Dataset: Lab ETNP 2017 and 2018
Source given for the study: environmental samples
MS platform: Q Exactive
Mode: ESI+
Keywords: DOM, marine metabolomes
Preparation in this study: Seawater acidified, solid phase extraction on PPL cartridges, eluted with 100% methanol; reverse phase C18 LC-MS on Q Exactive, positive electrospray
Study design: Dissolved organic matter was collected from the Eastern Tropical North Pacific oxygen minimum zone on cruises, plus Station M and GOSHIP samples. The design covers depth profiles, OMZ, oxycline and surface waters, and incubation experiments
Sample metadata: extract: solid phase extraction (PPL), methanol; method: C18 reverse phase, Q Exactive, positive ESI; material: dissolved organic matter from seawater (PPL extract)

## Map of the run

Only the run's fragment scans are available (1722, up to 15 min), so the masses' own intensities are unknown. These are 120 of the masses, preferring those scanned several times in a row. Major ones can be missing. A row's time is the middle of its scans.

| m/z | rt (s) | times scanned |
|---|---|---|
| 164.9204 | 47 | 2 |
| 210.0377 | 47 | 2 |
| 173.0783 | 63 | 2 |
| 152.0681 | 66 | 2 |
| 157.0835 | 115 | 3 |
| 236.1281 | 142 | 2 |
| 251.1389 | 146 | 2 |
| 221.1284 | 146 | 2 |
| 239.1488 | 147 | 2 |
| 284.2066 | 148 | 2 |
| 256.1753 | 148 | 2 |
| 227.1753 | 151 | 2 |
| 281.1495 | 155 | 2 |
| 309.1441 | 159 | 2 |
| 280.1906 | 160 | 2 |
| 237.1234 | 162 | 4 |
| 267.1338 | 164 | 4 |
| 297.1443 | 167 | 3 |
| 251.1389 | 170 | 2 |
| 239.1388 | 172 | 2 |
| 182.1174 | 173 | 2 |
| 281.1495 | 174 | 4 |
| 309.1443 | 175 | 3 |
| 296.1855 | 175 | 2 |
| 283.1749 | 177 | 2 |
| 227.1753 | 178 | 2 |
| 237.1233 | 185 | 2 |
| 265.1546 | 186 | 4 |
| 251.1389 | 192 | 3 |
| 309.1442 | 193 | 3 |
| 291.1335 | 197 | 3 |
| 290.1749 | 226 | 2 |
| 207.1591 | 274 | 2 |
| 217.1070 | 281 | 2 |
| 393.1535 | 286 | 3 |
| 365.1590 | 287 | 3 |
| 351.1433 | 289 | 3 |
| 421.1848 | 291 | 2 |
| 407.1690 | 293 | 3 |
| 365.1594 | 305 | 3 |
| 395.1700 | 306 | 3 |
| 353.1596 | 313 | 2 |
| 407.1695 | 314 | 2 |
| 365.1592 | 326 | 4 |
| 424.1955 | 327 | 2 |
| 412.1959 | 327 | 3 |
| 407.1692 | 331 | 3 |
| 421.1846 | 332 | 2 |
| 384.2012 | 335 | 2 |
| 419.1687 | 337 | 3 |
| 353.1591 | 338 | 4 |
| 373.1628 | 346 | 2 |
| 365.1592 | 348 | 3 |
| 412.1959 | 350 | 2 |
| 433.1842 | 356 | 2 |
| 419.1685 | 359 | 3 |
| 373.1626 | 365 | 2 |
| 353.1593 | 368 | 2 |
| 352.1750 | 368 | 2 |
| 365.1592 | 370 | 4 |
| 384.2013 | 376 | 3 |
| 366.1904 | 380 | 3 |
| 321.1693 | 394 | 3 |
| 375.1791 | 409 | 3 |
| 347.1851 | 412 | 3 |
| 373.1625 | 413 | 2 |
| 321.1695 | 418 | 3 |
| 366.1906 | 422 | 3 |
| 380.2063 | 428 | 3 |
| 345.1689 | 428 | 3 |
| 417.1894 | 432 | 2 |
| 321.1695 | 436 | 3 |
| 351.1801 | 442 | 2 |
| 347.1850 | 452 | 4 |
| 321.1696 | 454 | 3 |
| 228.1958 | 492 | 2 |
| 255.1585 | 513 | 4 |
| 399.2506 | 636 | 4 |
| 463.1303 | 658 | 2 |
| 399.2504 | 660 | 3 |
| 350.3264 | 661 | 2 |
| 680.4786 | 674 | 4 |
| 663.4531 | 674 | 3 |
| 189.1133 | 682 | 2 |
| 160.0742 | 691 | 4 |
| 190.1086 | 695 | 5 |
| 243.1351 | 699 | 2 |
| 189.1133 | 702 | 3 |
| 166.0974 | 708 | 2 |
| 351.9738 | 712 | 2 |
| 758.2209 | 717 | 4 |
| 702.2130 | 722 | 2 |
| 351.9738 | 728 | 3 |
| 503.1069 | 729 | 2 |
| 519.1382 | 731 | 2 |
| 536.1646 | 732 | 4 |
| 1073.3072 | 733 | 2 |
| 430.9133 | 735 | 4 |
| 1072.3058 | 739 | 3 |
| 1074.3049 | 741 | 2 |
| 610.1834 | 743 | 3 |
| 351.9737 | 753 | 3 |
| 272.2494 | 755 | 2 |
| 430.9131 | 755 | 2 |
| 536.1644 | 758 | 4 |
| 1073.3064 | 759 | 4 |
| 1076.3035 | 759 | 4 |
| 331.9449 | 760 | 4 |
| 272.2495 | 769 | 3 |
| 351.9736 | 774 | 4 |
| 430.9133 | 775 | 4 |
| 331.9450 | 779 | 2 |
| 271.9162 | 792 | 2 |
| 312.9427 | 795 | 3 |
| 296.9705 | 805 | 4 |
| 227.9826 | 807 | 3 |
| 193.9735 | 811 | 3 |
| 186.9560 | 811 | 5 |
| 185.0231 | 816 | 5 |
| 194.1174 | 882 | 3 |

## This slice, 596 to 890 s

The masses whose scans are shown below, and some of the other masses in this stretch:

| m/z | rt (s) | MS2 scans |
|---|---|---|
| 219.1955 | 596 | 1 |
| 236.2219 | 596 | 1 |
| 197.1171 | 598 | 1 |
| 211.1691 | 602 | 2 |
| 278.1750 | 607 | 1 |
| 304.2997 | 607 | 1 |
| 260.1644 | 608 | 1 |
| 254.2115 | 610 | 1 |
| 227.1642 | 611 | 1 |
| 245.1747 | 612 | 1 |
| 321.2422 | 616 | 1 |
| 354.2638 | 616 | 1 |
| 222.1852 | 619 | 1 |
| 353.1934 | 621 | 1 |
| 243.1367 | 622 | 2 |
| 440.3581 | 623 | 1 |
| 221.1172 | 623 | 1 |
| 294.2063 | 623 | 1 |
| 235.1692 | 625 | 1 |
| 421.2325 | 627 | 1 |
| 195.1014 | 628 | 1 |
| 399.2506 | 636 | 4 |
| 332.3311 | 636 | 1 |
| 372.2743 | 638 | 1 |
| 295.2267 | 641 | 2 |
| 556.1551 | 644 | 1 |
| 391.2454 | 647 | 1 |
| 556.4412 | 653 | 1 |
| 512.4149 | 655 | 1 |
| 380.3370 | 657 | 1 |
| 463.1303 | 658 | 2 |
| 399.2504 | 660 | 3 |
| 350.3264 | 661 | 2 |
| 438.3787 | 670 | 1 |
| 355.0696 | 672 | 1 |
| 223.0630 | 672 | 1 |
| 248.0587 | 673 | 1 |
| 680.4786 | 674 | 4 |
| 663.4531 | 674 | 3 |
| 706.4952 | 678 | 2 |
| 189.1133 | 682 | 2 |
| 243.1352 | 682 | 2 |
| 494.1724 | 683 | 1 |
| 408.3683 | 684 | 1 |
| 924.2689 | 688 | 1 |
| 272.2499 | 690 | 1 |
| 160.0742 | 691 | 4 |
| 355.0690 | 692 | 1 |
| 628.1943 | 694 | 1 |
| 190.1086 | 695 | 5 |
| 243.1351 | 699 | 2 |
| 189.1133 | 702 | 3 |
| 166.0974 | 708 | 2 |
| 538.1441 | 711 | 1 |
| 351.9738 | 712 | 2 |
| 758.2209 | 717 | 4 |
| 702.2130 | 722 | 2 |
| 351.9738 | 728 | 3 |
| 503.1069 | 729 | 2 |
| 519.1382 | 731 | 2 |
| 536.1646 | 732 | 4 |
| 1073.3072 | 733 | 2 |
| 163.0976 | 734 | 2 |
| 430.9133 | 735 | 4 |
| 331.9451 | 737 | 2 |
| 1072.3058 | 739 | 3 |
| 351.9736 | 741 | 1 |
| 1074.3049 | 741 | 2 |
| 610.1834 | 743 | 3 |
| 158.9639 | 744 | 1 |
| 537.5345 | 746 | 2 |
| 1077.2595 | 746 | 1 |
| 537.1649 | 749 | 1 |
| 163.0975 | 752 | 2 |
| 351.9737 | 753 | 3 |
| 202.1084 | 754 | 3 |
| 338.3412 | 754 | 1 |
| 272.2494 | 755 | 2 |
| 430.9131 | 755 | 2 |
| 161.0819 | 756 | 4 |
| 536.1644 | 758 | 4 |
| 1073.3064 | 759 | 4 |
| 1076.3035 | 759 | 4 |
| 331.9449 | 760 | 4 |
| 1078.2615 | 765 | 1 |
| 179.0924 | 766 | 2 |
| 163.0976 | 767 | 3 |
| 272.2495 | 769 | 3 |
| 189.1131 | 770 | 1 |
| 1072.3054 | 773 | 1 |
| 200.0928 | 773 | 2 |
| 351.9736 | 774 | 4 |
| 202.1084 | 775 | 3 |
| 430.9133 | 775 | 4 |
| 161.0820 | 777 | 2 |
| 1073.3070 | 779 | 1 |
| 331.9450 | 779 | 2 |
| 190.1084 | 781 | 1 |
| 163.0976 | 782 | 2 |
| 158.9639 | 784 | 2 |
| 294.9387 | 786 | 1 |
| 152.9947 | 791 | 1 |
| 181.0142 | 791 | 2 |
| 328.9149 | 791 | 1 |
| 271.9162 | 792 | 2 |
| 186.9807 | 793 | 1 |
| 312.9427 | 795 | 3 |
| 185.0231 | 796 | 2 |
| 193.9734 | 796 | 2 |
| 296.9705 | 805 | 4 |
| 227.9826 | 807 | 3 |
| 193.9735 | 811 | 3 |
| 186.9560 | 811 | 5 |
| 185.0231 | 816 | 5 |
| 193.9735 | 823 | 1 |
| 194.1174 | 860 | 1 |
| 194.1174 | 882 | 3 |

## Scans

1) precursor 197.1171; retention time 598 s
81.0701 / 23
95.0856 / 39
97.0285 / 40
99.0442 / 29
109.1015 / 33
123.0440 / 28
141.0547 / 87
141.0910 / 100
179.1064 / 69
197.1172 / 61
Ion formula C11H17O3+; adduct and structure open. Estimated probability 1.00.
Annotated peaks:
  197.1172: C11H17O3+ precursor
  179.1064: C11H15O2+
  141.0910: C8H13O2+
  141.0547: C7H9O3+
  123.0440: C7H7O2+
  109.1015: C8H13+
  99.0442: C5H7O2+
  97.0285: C5H5O2+
  95.0856: C7H11+
  81.0701: C6H9+

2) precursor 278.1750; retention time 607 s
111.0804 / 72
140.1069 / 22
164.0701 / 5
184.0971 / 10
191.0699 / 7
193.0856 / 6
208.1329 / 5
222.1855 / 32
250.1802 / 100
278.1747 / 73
Likely formula C16H23NO3 ([M+H]+, ion C16H24NO3+). Estimated probability 0.75.
Annotated peaks:
  278.1747: C16H24NO3+ precursor
  250.1802: C15H24NO2+
  222.1855: C14H24NO+
  208.1329: C12H18NO2+
  193.0856: C11H13O3+
  191.0699: C11H11O3+
  184.0971: C9H14NO3+
  164.0701: C9H10NO2+
  140.1069: C8H14NO+
  111.0804: C7H11O+

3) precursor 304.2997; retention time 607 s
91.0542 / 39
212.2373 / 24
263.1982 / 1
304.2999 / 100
Ion formula C21H38N+; adduct and structure open. Estimated probability 1.00. Class: Benzene and substituted derivatives.
Annotated peaks:
  304.2999: C21H38N+ precursor
  212.2373: C14H30N+
  91.0542: C7H7+

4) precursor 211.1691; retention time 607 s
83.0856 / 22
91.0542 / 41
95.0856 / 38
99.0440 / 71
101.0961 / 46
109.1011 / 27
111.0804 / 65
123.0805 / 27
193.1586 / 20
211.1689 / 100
Likely formula C13H22O2 ([M+H]+, ion C13H23O2+). Estimated probability 0.89.
Annotated peaks:
  211.1689: C13H23O2+ precursor
  193.1586: C13H21O+
  123.0805: C8H11O+
  111.0804: C7H11O+
  109.1011: C8H13+
  101.0961: C6H13O+
  99.0440: C5H7O2+
  95.0856: C7H11+
  91.0542: C7H7+
  83.0856: C6H11+

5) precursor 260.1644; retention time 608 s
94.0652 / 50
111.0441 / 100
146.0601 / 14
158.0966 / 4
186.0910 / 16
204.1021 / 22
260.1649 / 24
Likely formula C16H21NO2 ([M+H]+, ion C16H22NO2+). Estimated probability 0.88. Class: Benzene and substituted derivatives.
Annotated peaks:
  260.1649: C16H22NO2+ precursor
  204.1021: C12H14NO2+
  186.0910: C12H12NO+
  158.0966: C11H12N+
  146.0601: C9H8NO+
  111.0441: C6H7O2+
  94.0652: C6H8N+

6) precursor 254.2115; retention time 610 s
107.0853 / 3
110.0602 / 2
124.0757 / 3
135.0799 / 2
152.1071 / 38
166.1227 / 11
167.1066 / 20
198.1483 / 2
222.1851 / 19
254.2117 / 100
Ion formula C15H28NO2+; adduct and structure open. Estimated probability 1.00.
Annotated peaks:
  254.2117: C15H28NO2+ precursor
  222.1851: C14H24NO+
  198.1483: C11H20NO2+
  167.1066: C10H15O2+
  166.1227: C10H16NO+
  152.1071: C9H14NO+
  135.0799: C9H11O+
  124.0757: C7H10NO+
  110.0602: C6H8NO+
  107.0853: C8H11+

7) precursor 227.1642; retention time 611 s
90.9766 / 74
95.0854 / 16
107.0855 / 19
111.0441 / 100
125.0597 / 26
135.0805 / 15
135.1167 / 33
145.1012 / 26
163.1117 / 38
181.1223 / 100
Likely formula C13H22O3 ([M+H]+, ion C13H23O3+). Estimated probability 0.94.
Annotated peaks:
  181.1223: C11H17O2+
  163.1117: C11H15O+
  145.1012: C11H13+
  135.1167: C10H15+
  125.0597: C7H9O2+
  111.0441: C6H7O2+
  107.0855: C8H11+
  95.0854: C7H11+

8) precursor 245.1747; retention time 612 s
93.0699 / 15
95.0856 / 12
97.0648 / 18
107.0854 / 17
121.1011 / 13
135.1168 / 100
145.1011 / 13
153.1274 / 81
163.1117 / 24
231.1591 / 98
Likely formula C13H24O4 ([M+H]+, ion C13H25O4+). Estimated probability 1.00.
Chance of each structure for C13H24O4 [M+H]+:
  Dimethyl undecanedioate, COC(=O)CCCCCCCCCC(=O)OC 0.14
  12-methoxy-12-oxododecanoic acid, COC(=O)CCCCCCCCCCC(=O)O 0.04
  something else 0.82
Annotated peaks:
  231.1591: C12H23O4+
  163.1117: C11H15O+
  153.1274: C10H17O+
  145.1011: C11H13+
  135.1168: C10H15+
  121.1011: C9H13+
  107.0854: C8H11+
  97.0648: C6H9O+
  95.0856: C7H11+
  93.0699: C7H9+

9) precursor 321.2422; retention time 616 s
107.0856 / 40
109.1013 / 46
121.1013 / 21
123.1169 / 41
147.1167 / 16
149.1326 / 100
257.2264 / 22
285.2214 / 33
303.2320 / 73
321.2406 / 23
Ion formula C20H33O3+; adduct and structure open. Estimated probability 1.00. Class: Prenol lipids.
Annotated peaks:
  321.2406: C20H33O3+ precursor
  303.2320: C20H31O2+
  285.2214: C20H29O+
  257.2264: C19H29+
  149.1326: C11H17+
  147.1167: C11H15+
  123.1169: C9H15+
  121.1013: C9H13+
  109.1013: C8H13+
  107.0856: C8H11+

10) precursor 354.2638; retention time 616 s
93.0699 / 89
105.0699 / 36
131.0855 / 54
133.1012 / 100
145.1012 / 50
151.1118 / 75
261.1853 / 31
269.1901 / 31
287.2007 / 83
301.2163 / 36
Ion formula C20H36NO4+; adduct and structure open. Estimated probability 0.99.
Annotated peaks:
  301.2163: C20H29O2+
  287.2007: C19H27O2+
  269.1901: C19H25O+
  261.1853: C17H25O2+
  151.1118: C10H15O+
  145.1012: C11H13+
  133.1012: C10H13+
  131.0855: C10H11+
  105.0699: C8H9+
  93.0699: C7H9+

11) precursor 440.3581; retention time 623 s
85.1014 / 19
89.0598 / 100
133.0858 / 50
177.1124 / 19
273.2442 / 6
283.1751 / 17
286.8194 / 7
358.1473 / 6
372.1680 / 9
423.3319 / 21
Likely formula C22H46O7 ([M+NH4]+, ion C22H50NO7+). Estimated probability 0.97. Class: Organooxygen compounds.
Chance of each structure for C22H46O7 [M+NH4]+:
  CCCCCCCCCCOCCOCCOCCOCCOCCOCCO 0.45
  CC(C)CCCCCCCOCCOCCOCCOCCOCCOCCO 0.06
  something else 0.49
Annotated peaks:
  423.3319: C22H47O7+
  283.1751: C12H27O7+
  177.1124: C8H17O4+
  133.0858: C6H13O3+
  89.0598: C4H9O2+
  85.1014: C6H13+

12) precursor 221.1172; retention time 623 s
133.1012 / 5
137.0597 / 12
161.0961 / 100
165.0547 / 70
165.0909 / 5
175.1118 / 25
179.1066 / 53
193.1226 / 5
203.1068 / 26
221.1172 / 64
Ion formula C13H17O3+; adduct and structure open. Estimated probability 1.00.
Annotated peaks:
  221.1172: C13H17O3+ precursor
  203.1068: C13H15O2+
  193.1226: C12H17O2+
  179.1066: C11H15O2+
  175.1118: C12H15O+
  165.0909: C10H13O2+
  165.0547: C9H9O3+
  161.0961: C11H13O+
  137.0597: C8H9O2+
  133.1012: C10H13+

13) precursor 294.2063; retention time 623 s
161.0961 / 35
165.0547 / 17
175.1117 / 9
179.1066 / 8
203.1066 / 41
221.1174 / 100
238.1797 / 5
Ion formula C17H28NO3+; adduct and structure open. Estimated probability 1.00. Class: Benzene and substituted derivatives.
Annotated peaks:
  238.1797: C14H24NO2+
  221.1174: C13H17O3+
  179.1066: C11H15O2+
  175.1117: C12H15O+
  165.0547: C9H9O3+
  161.0961: C11H13O+

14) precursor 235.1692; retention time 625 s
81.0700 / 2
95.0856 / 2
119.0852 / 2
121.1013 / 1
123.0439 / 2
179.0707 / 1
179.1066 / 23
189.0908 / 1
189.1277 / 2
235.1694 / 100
Ion formula C15H23O2+; adduct and structure open. Estimated probability 1.00.
Annotated peaks:
  235.1694: C15H23O2+ precursor
  189.1277: C13H17O+
  179.1066: C11H15O2+
  123.0439: C7H7O2+
  121.1013: C9H13+
  119.0852: C9H11+
  95.0856: C7H11+
  81.0700: C6H9+

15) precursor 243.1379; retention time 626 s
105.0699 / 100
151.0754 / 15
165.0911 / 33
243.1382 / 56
Ion formula C16H19O2+; adduct and structure open. Estimated probability 1.00. Class: Stilbenes.
Annotated peaks:
  243.1382: C16H19O2+ precursor
  165.0911: C10H13O2+
  151.0754: C9H11O2+
  105.0699: C8H9+

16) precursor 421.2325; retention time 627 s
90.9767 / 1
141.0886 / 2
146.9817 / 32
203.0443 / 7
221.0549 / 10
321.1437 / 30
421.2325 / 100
Likely formula C18H39O7P ([M+Na]+, ion C18H39NaO7P+). Estimated probability 1.00. Class: Organic phosphoric acids and derivatives.
Chance of each structure for C18H39O7P [M+Na]+:
  Tri(butoxyethyl)phosphate, CCCCOCCOP(=O)(OCCOCCCC)OCCOCCCC 0.17
  something else 0.83
Annotated peaks:
  421.2325: C18H39NaO7P+ precursor
  321.1437: C12H27NaO6P+
  221.0549: C6H15NaO5P+
  203.0443: C6H13NaO4P+
  146.9817: C2H5NaO4P+
  141.0886: C6H14NaO2+

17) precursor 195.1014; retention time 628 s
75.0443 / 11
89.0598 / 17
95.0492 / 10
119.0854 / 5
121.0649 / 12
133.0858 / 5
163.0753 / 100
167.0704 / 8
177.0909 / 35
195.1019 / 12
Ion formula C11H15O3+; adduct and structure open. Estimated probability 1.00.
Annotated peaks:
  195.1019: C11H15O3+ precursor
  177.0909: C11H13O2+
  167.0704: C9H11O3+
  163.0753: C10H11O2+
  121.0649: C8H9O+
  119.0854: C9H11+
  95.0492: C6H7O+
  75.0443: C3H7O2+

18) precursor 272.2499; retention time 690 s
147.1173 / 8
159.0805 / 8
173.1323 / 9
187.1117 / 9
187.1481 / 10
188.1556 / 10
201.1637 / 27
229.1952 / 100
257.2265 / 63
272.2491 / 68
No formula scored well. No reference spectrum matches.

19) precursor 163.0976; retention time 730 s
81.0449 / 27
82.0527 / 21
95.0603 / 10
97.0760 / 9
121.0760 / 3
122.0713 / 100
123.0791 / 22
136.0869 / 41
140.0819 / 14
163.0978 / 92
Ion formula C8H11N4+; adduct and structure open. Estimated probability 1.00.
Annotated peaks:
  163.0978: C8H11N4+ precursor
  136.0869: C7H10N3+
  123.0791: C6H9N3+•
  122.0713: C6H8N3+
  97.0760: C5H9N2+
  95.0603: C5H7N2+
  81.0449: C4H5N2+

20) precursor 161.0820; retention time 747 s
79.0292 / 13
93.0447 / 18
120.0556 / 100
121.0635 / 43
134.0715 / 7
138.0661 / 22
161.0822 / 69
Ion formula C8H9N4+; adduct and structure open. Estimated probability 1.00.
Annotated peaks:
  161.0822: C8H9N4+ precursor
  134.0715: C7H8N3+
  121.0635: C6H7N3+•
  120.0556: C6H6N3+
  93.0447: C5H5N2+
  79.0292: C4H3N2+

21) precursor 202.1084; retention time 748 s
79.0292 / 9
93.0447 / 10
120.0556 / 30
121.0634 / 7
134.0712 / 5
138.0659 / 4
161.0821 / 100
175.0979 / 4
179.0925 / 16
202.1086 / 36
Ion formula C10H12N5+; adduct and structure open. Estimated probability 0.99.
Annotated peaks:
  202.1086: C10H12N5+ precursor
  175.0979: C9H11N4+
  161.0821: C8H9N4+
  134.0712: C7H8N3+
  120.0556: C6H6N3+
  93.0447: C5H5N2+
  79.0292: C4H3N2+

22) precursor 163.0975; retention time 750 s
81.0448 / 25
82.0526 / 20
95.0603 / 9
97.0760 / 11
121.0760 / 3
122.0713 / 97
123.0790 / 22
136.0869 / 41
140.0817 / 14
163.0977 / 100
Ion formula C8H11N4+; adduct and structure open. Estimated probability 1.00.
Annotated peaks:
  163.0977: C8H11N4+ precursor
  136.0869: C7H10N3+
  123.0790: C6H9N3+•
  122.0713: C6H8N3+
  97.0760: C5H9N2+
  95.0603: C5H7N2+
  81.0448: C4H5N2+

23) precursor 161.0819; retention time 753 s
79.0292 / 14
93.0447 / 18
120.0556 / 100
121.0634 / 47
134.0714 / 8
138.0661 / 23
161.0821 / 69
Ion formula C8H9N4+; adduct and structure open. Estimated probability 1.00.
Annotated peaks:
  161.0821: C8H9N4+ precursor
  134.0714: C7H8N3+
  121.0634: C6H7N3+•
  120.0556: C6H6N3+
  93.0447: C5H5N2+
  79.0292: C4H3N2+

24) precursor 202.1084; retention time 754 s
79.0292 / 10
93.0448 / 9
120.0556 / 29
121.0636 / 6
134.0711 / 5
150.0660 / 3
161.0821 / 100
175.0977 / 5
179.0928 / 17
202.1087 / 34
Ion formula C10H12N5+; adduct and structure open. Estimated probability 0.99.
Annotated peaks:
  202.1087: C10H12N5+ precursor
  175.0977: C9H11N4+
  161.0821: C8H9N4+
  134.0711: C7H8N3+
  120.0556: C6H6N3+
  93.0448: C5H5N2+
  79.0292: C4H3N2+

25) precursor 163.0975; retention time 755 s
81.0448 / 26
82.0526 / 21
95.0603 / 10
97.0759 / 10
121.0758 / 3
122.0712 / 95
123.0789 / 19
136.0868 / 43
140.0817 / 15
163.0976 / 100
Ion formula C8H11N4+; adduct and structure open. Estimated probability 1.00.
Annotated peaks:
  163.0976: C8H11N4+ precursor
  136.0868: C7H10N3+
  123.0789: C6H9N3+•
  122.0712: C6H8N3+
  97.0759: C5H9N2+
  95.0603: C5H7N2+
  81.0448: C4H5N2+

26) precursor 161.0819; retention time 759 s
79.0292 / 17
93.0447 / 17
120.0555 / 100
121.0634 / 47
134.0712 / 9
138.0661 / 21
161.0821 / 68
Ion formula C8H9N4+; adduct and structure open. Estimated probability 1.00.
Annotated peaks:
  161.0821: C8H9N4+ precursor
  134.0712: C7H8N3+
  121.0634: C6H7N3+•
  120.0555: C6H6N3+
  93.0447: C5H5N2+
  79.0292: C4H3N2+

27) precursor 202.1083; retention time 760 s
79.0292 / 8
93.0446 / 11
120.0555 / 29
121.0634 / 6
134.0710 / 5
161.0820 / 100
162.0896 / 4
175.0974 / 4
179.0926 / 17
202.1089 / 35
Ion formula C10H12N5+; adduct and structure open. Estimated probability 0.99.
Annotated peaks:
  202.1089: C10H12N5+ precursor
  175.0974: C9H11N4+
  161.0820: C8H9N4+
  134.0710: C7H8N3+
  120.0555: C6H6N3+
  93.0446: C5H5N2+
  79.0292: C4H3N2+

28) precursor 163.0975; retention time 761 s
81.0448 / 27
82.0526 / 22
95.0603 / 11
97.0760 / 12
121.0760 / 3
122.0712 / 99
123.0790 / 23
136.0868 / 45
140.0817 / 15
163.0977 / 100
Ion formula C8H11N4+; adduct and structure open. Estimated probability 1.00.
Annotated peaks:
  163.0977: C8H11N4+ precursor
  136.0868: C7H10N3+
  123.0790: C6H9N3+•
  122.0712: C6H8N3+
  97.0760: C5H9N2+
  95.0603: C5H7N2+
  81.0448: C4H5N2+

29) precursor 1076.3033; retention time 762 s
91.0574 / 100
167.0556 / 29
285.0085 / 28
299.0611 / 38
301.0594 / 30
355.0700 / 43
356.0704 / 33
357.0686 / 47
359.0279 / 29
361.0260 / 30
No formula scored well. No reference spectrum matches.

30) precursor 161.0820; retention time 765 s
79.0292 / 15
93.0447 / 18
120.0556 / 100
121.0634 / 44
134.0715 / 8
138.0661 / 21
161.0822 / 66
Ion formula C8H9N4+; adduct and structure open. Estimated probability 1.00.
Annotated peaks:
  161.0822: C8H9N4+ precursor
  134.0715: C7H8N3+
  121.0634: C6H7N3+•
  120.0556: C6H6N3+
  93.0447: C5H5N2+
  79.0292: C4H3N2+

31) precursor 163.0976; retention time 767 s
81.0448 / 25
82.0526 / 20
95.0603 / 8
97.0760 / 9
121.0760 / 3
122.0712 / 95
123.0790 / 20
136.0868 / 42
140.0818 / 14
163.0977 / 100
Ion formula C8H11N4+; adduct and structure open. Estimated probability 1.00.
Annotated peaks:
  163.0977: C8H11N4+ precursor
  136.0868: C7H10N3+
  123.0790: C6H9N3+•
  122.0712: C6H8N3+
  97.0760: C5H9N2+
  95.0603: C5H7N2+
  81.0448: C4H5N2+

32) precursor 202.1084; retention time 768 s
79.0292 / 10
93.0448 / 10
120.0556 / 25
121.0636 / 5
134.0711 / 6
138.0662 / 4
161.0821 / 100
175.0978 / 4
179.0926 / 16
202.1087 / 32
Ion formula C10H12N5+; adduct and structure open. Estimated probability 0.99.
Annotated peaks:
  202.1087: C10H12N5+ precursor
  161.0821: C8H9N4+
  134.0711: C7H8N3+
  120.0556: C6H6N3+
  93.0448: C5H5N2+
  79.0292: C4H3N2+

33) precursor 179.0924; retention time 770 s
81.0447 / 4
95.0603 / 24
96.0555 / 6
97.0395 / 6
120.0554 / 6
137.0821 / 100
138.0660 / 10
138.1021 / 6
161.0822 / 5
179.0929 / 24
Ion formula C8H11N4O+; adduct and structure open. Estimated probability 1.00.
Annotated peaks:
  179.0929: C8H11N4O+ precursor
  161.0822: C8H9N4+
  138.0660: C6H8N3O+
  137.0821: C6H9N4+
  120.0554: C6H6N3+
  97.0395: C4H5N2O+
  96.0555: C4H6N3+
  95.0603: C5H7N2+
  81.0447: C4H5N2+

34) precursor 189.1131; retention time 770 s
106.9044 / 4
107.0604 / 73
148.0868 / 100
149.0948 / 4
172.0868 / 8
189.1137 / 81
Ion formula C10H13N4+; adduct and structure open. Estimated probability 0.99.
Annotated peaks:
  189.1137: C10H13N4+ precursor
  172.0868: C10H10N3+
  148.0868: C8H10N3+
  107.0604: C6H7N2+

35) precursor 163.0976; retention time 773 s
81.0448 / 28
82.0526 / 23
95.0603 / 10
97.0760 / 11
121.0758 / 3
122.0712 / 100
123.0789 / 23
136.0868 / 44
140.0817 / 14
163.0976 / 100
Ion formula C8H11N4+; adduct and structure open. Estimated probability 1.00.
Annotated peaks:
  163.0976: C8H11N4+ precursor
  136.0868: C7H10N3+
  123.0789: C6H9N3+•
  122.0712: C6H8N3+
  97.0760: C5H9N2+
  95.0603: C5H7N2+
  81.0448: C4H5N2+

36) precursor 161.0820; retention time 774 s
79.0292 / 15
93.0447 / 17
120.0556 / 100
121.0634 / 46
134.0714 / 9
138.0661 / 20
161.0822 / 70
Ion formula C8H9N4+; adduct and structure open. Estimated probability 1.00.
Annotated peaks:
  161.0822: C8H9N4+ precursor
  134.0714: C7H8N3+
  121.0634: C6H7N3+•
  120.0556: C6H6N3+
  93.0447: C5H5N2+
  79.0292: C4H3N2+

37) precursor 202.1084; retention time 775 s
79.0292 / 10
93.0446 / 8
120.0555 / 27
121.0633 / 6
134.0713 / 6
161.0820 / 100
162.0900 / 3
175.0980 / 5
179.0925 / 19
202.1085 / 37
Ion formula C10H12N5+; adduct and structure open. Estimated probability 1.00.
Annotated peaks:
  202.1085: C10H12N5+ precursor
  175.0980: C9H11N4+
  161.0820: C8H9N4+
  134.0713: C7H8N3+
  120.0555: C6H6N3+
  93.0446: C5H5N2+
  79.0292: C4H3N2+

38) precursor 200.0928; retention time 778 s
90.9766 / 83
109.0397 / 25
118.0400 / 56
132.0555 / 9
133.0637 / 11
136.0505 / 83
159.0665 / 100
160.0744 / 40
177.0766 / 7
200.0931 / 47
Ion formula C10H10N5+; adduct and structure open. Estimated probability 0.95.
Annotated peaks:
  200.0931: C10H10N5+ precursor
  160.0744: C8H8N4+•
  159.0665: C8H7N4+
  133.0637: C7H7N3+•
  132.0555: C7H6N3+
  118.0400: C6H4N3+

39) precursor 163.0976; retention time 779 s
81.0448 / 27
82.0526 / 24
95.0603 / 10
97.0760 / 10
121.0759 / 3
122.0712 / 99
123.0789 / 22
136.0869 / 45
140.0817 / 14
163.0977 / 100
Ion formula C8H11N4+; adduct and structure open. Estimated probability 1.00.
Annotated peaks:
  163.0977: C8H11N4+ precursor
  136.0869: C7H10N3+
  123.0789: C6H9N3+•
  122.0712: C6H8N3+
  97.0760: C5H9N2+
  95.0603: C5H7N2+
  81.0448: C4H5N2+

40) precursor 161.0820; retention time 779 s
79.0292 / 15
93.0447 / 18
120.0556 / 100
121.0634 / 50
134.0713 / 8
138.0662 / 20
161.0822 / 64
Ion formula C8H9N4+; adduct and structure open. Estimated probability 1.00.
Annotated peaks:
  161.0822: C8H9N4+ precursor
  134.0713: C7H8N3+
  121.0634: C6H7N3+•
  120.0556: C6H6N3+
  93.0447: C5H5N2+
  79.0292: C4H3N2+

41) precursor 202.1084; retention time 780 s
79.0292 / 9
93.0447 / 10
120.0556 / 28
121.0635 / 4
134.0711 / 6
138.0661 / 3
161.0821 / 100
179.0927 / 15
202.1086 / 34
Ion formula C10H12N5+; adduct and structure open. Estimated probability 0.99.
Annotated peaks:
  202.1086: C10H12N5+ precursor
  161.0821: C8H9N4+
  134.0711: C7H8N3+
  120.0556: C6H6N3+
  93.0447: C5H5N2+
  79.0292: C4H3N2+

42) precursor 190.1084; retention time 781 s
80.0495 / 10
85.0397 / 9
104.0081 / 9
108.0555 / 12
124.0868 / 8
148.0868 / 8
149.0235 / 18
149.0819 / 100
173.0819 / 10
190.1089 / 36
Ion formula C9H12N5+; adduct and structure open. Estimated probability 0.99.
Annotated peaks:
  190.1089: C9H12N5+ precursor
  173.0819: C9H9N4+
  149.0819: C7H9N4+
  148.0868: C8H10N3+
  124.0868: C6H10N3+
  108.0555: C5H6N3+
  80.0495: C5H6N+

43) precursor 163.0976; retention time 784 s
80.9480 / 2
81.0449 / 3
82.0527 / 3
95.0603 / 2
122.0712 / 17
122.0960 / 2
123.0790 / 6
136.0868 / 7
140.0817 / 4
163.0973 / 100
Ion formula C8H11N4+; adduct and structure open. Estimated probability 1.00.
Annotated peaks:
  163.0973: C8H11N4+ precursor
  136.0868: C7H10N3+
  123.0790: C6H9N3+•
  122.0712: C6H8N3+
  95.0603: C5H7N2+
  81.0449: C4H5N2+

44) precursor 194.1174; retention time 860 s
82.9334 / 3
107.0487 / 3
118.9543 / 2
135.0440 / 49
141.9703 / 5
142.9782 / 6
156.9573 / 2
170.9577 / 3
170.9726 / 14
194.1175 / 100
Ion formula C11H16NO2+; adduct and structure open. Estimated probability 0.96.
Chance of each structure for C11H16NO2 [M]+:
  (4-carboxyphenyl)methyl-trimethylazanium, C[N+](C)(C)Cc1ccc(C(=O)O)cc1 0.29
  something else 0.71
Annotated peaks:
  194.1175: C11H16NO2+ precursor
  135.0440: C8H7O2+
  107.0487: C7H7O+

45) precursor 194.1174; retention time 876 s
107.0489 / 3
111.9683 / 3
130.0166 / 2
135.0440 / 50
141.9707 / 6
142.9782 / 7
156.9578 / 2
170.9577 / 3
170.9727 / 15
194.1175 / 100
Ion formula C11H16NO2+; adduct and structure open. Estimated probability 0.96.
Chance of each structure for C11H16NO2 [M]+:
  (4-carboxyphenyl)methyl-trimethylazanium, C[N+](C)(C)Cc1ccc(C(=O)O)cc1 0.29
  something else 0.71
Annotated peaks:
  194.1175: C11H16NO2+ precursor
  135.0440: C8H7O2+
  107.0489: C7H7O+

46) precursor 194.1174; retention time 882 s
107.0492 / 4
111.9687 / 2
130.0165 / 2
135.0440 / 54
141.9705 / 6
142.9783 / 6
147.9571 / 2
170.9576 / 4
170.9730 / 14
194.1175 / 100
Ion formula C11H16NO2+; adduct and structure open. Estimated probability 0.96.
Chance of each structure for C11H16NO2 [M]+:
  (4-carboxyphenyl)methyl-trimethylazanium, C[N+](C)(C)Cc1ccc(C(=O)O)cc1 0.29
  something else 0.71
Annotated peaks:
  194.1175: C11H16NO2+ precursor
  135.0440: C8H7O2+
  107.0492: C7H7O+

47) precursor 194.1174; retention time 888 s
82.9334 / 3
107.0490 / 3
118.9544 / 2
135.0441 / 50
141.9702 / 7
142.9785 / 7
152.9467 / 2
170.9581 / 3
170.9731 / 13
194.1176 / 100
Ion formula C11H16NO2+; adduct and structure open. Estimated probability 0.96.
Chance of each structure for C11H16NO2 [M]+:
  (4-carboxyphenyl)methyl-trimethylazanium, C[N+](C)(C)Cc1ccc(C(=O)O)cc1 0.29
  something else 0.71
Annotated peaks:
  194.1176: C11H16NO2+ precursor
  135.0441: C8H7O2+
  107.0490: C7H7O+

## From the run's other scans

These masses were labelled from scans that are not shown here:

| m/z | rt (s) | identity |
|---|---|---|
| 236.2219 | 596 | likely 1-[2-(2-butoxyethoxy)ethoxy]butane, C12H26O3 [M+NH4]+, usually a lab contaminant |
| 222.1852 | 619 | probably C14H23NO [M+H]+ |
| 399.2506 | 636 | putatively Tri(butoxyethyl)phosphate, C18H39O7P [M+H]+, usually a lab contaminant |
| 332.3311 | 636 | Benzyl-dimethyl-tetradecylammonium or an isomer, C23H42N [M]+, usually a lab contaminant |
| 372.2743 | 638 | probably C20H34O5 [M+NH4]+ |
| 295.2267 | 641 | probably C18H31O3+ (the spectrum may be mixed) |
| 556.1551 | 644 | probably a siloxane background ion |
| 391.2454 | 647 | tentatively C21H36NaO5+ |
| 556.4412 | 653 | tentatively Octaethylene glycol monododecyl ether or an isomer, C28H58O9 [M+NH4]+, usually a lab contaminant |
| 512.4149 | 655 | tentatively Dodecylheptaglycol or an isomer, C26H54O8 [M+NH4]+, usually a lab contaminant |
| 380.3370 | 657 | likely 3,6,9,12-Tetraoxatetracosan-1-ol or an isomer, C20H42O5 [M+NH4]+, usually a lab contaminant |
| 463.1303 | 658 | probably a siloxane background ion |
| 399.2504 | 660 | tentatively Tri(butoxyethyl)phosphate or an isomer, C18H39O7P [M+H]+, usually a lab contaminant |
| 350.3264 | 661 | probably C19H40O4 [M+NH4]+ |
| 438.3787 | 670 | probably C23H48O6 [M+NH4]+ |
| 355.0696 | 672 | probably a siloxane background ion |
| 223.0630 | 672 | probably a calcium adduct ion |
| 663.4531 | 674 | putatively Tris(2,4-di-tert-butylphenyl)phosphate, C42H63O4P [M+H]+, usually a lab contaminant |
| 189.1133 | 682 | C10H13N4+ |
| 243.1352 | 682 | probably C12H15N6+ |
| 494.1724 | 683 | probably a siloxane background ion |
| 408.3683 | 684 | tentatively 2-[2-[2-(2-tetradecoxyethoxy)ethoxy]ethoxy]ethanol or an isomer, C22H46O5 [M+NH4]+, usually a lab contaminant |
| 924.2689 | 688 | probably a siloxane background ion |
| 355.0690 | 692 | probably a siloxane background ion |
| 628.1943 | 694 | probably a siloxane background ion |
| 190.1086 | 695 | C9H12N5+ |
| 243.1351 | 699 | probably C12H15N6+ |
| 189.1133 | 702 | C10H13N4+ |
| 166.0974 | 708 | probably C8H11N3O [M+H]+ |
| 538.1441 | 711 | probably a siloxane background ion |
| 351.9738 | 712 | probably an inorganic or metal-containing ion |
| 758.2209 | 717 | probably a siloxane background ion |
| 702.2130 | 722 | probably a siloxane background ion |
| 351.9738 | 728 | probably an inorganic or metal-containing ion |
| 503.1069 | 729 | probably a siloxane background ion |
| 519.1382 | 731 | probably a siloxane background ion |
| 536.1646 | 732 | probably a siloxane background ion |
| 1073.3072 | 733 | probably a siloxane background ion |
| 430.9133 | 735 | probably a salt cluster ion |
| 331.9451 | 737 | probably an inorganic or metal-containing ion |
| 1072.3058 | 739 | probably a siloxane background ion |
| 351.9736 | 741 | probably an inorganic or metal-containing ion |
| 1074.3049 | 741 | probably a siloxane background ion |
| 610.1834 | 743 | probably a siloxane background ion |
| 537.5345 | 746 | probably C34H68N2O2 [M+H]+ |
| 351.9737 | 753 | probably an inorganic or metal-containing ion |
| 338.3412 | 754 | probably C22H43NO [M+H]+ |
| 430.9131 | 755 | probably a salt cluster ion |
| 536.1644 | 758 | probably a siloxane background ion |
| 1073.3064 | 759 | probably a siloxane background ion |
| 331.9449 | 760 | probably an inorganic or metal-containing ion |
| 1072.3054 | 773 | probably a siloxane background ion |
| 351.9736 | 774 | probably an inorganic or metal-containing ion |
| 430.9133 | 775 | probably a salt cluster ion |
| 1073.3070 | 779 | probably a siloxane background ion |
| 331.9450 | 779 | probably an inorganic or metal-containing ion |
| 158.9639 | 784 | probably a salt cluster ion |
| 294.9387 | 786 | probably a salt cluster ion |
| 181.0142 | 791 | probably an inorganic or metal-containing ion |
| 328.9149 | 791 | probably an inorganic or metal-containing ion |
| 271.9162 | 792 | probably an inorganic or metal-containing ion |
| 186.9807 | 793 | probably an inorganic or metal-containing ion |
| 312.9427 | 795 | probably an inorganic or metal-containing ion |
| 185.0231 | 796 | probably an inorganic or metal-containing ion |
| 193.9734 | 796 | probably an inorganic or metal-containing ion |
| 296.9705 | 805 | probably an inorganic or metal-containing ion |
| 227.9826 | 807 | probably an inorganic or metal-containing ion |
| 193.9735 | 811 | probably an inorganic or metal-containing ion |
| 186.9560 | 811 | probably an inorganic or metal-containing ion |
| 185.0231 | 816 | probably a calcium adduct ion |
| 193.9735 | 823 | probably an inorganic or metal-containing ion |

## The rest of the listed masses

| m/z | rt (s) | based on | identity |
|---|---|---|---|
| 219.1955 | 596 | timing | probably [M+H]+ of the molecule that gives 236.2219 (likely 1-[2-(2-butoxyethoxy)ethoxy]butane), usually a lab contaminant |
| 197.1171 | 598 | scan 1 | C11H17O3+ |
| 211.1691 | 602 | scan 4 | probably C13H22O2 [M+H]+ |
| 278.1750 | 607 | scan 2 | probably C16H23NO3 [M+H]+ |
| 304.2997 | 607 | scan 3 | C21H38N+ |
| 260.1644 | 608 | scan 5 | probably C16H21NO2 [M+H]+ |
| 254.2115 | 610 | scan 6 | C15H28NO2+ |
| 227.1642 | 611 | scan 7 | probably C13H22O3 [M+H]+ |
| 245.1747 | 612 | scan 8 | probably C13H24O4 [M+H]+ |
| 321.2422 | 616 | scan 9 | C20H33O3+ |
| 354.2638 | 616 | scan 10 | C20H36NO4+ |
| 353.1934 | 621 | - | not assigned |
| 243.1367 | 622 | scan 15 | C16H19O2+ |
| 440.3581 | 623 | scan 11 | probably C22H46O7 [M+NH4]+ |
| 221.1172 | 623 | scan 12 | C13H17O3+ |
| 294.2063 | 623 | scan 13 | C17H28NO3+ |
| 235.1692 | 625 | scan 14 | C15H23O2+ |
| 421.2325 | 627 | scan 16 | probably C18H39O7P [M+Na]+ |
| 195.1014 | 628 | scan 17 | C11H15O3+ |
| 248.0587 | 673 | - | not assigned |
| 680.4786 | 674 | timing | probably [M+NH4]+ of the molecule that gives 663.4531 (putatively Tris(2,4-di-tert-butylphenyl)phosphate), usually a lab contaminant |
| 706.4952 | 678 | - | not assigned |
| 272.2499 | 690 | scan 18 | not assigned |
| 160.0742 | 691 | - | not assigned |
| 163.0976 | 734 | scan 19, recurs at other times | C8H11N4+ (perhaps background, or a peak's tail) |
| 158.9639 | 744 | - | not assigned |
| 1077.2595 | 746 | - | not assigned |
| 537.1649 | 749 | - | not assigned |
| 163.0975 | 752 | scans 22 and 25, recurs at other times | C8H11N4+ (perhaps background, or a peak's tail) |
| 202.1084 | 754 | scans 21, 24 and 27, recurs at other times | C10H12N5+ (perhaps background, or a peak's tail) |
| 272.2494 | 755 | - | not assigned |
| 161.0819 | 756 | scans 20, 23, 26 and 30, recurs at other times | C8H9N4+ (perhaps background, or a peak's tail) |
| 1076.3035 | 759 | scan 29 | not assigned |
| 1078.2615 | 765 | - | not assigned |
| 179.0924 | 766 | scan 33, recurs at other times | C8H11N4O+ (perhaps background, or a peak's tail) |
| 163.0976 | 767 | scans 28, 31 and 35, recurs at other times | C8H11N4+ (perhaps background, or a peak's tail) |
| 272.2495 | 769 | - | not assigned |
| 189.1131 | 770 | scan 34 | C10H13N4+ |
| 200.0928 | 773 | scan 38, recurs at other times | C10H10N5+ (perhaps background, or a peak's tail) |
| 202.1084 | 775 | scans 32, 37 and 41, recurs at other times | C10H12N5+ (perhaps background, or a peak's tail) |
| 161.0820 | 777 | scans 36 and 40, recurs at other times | C8H9N4+ (perhaps background, or a peak's tail) |
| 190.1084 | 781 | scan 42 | C9H12N5+ |
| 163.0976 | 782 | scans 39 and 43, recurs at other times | C8H11N4+ (perhaps background, or a peak's tail) |
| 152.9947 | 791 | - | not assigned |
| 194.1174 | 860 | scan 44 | C11H16NO2+ |
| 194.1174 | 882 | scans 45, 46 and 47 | C11H16NO2+ |

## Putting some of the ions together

- At 596 s, 2 masses probably come from one molecule, likely 1-[2-(2-butoxyethoxy)ethoxy]butane (C12H26O3), usually a lab contaminant: 236.2219 [M+NH4]+ and 219.1955 [M+H]+.
- At 674 s, 2 masses probably come from one molecule, putatively Tris(2,4-di-tert-butylphenyl)phosphate (C42H63O4P), usually a lab contaminant: 663.4531 [M+H]+ and 680.4786 [M+NH4]+.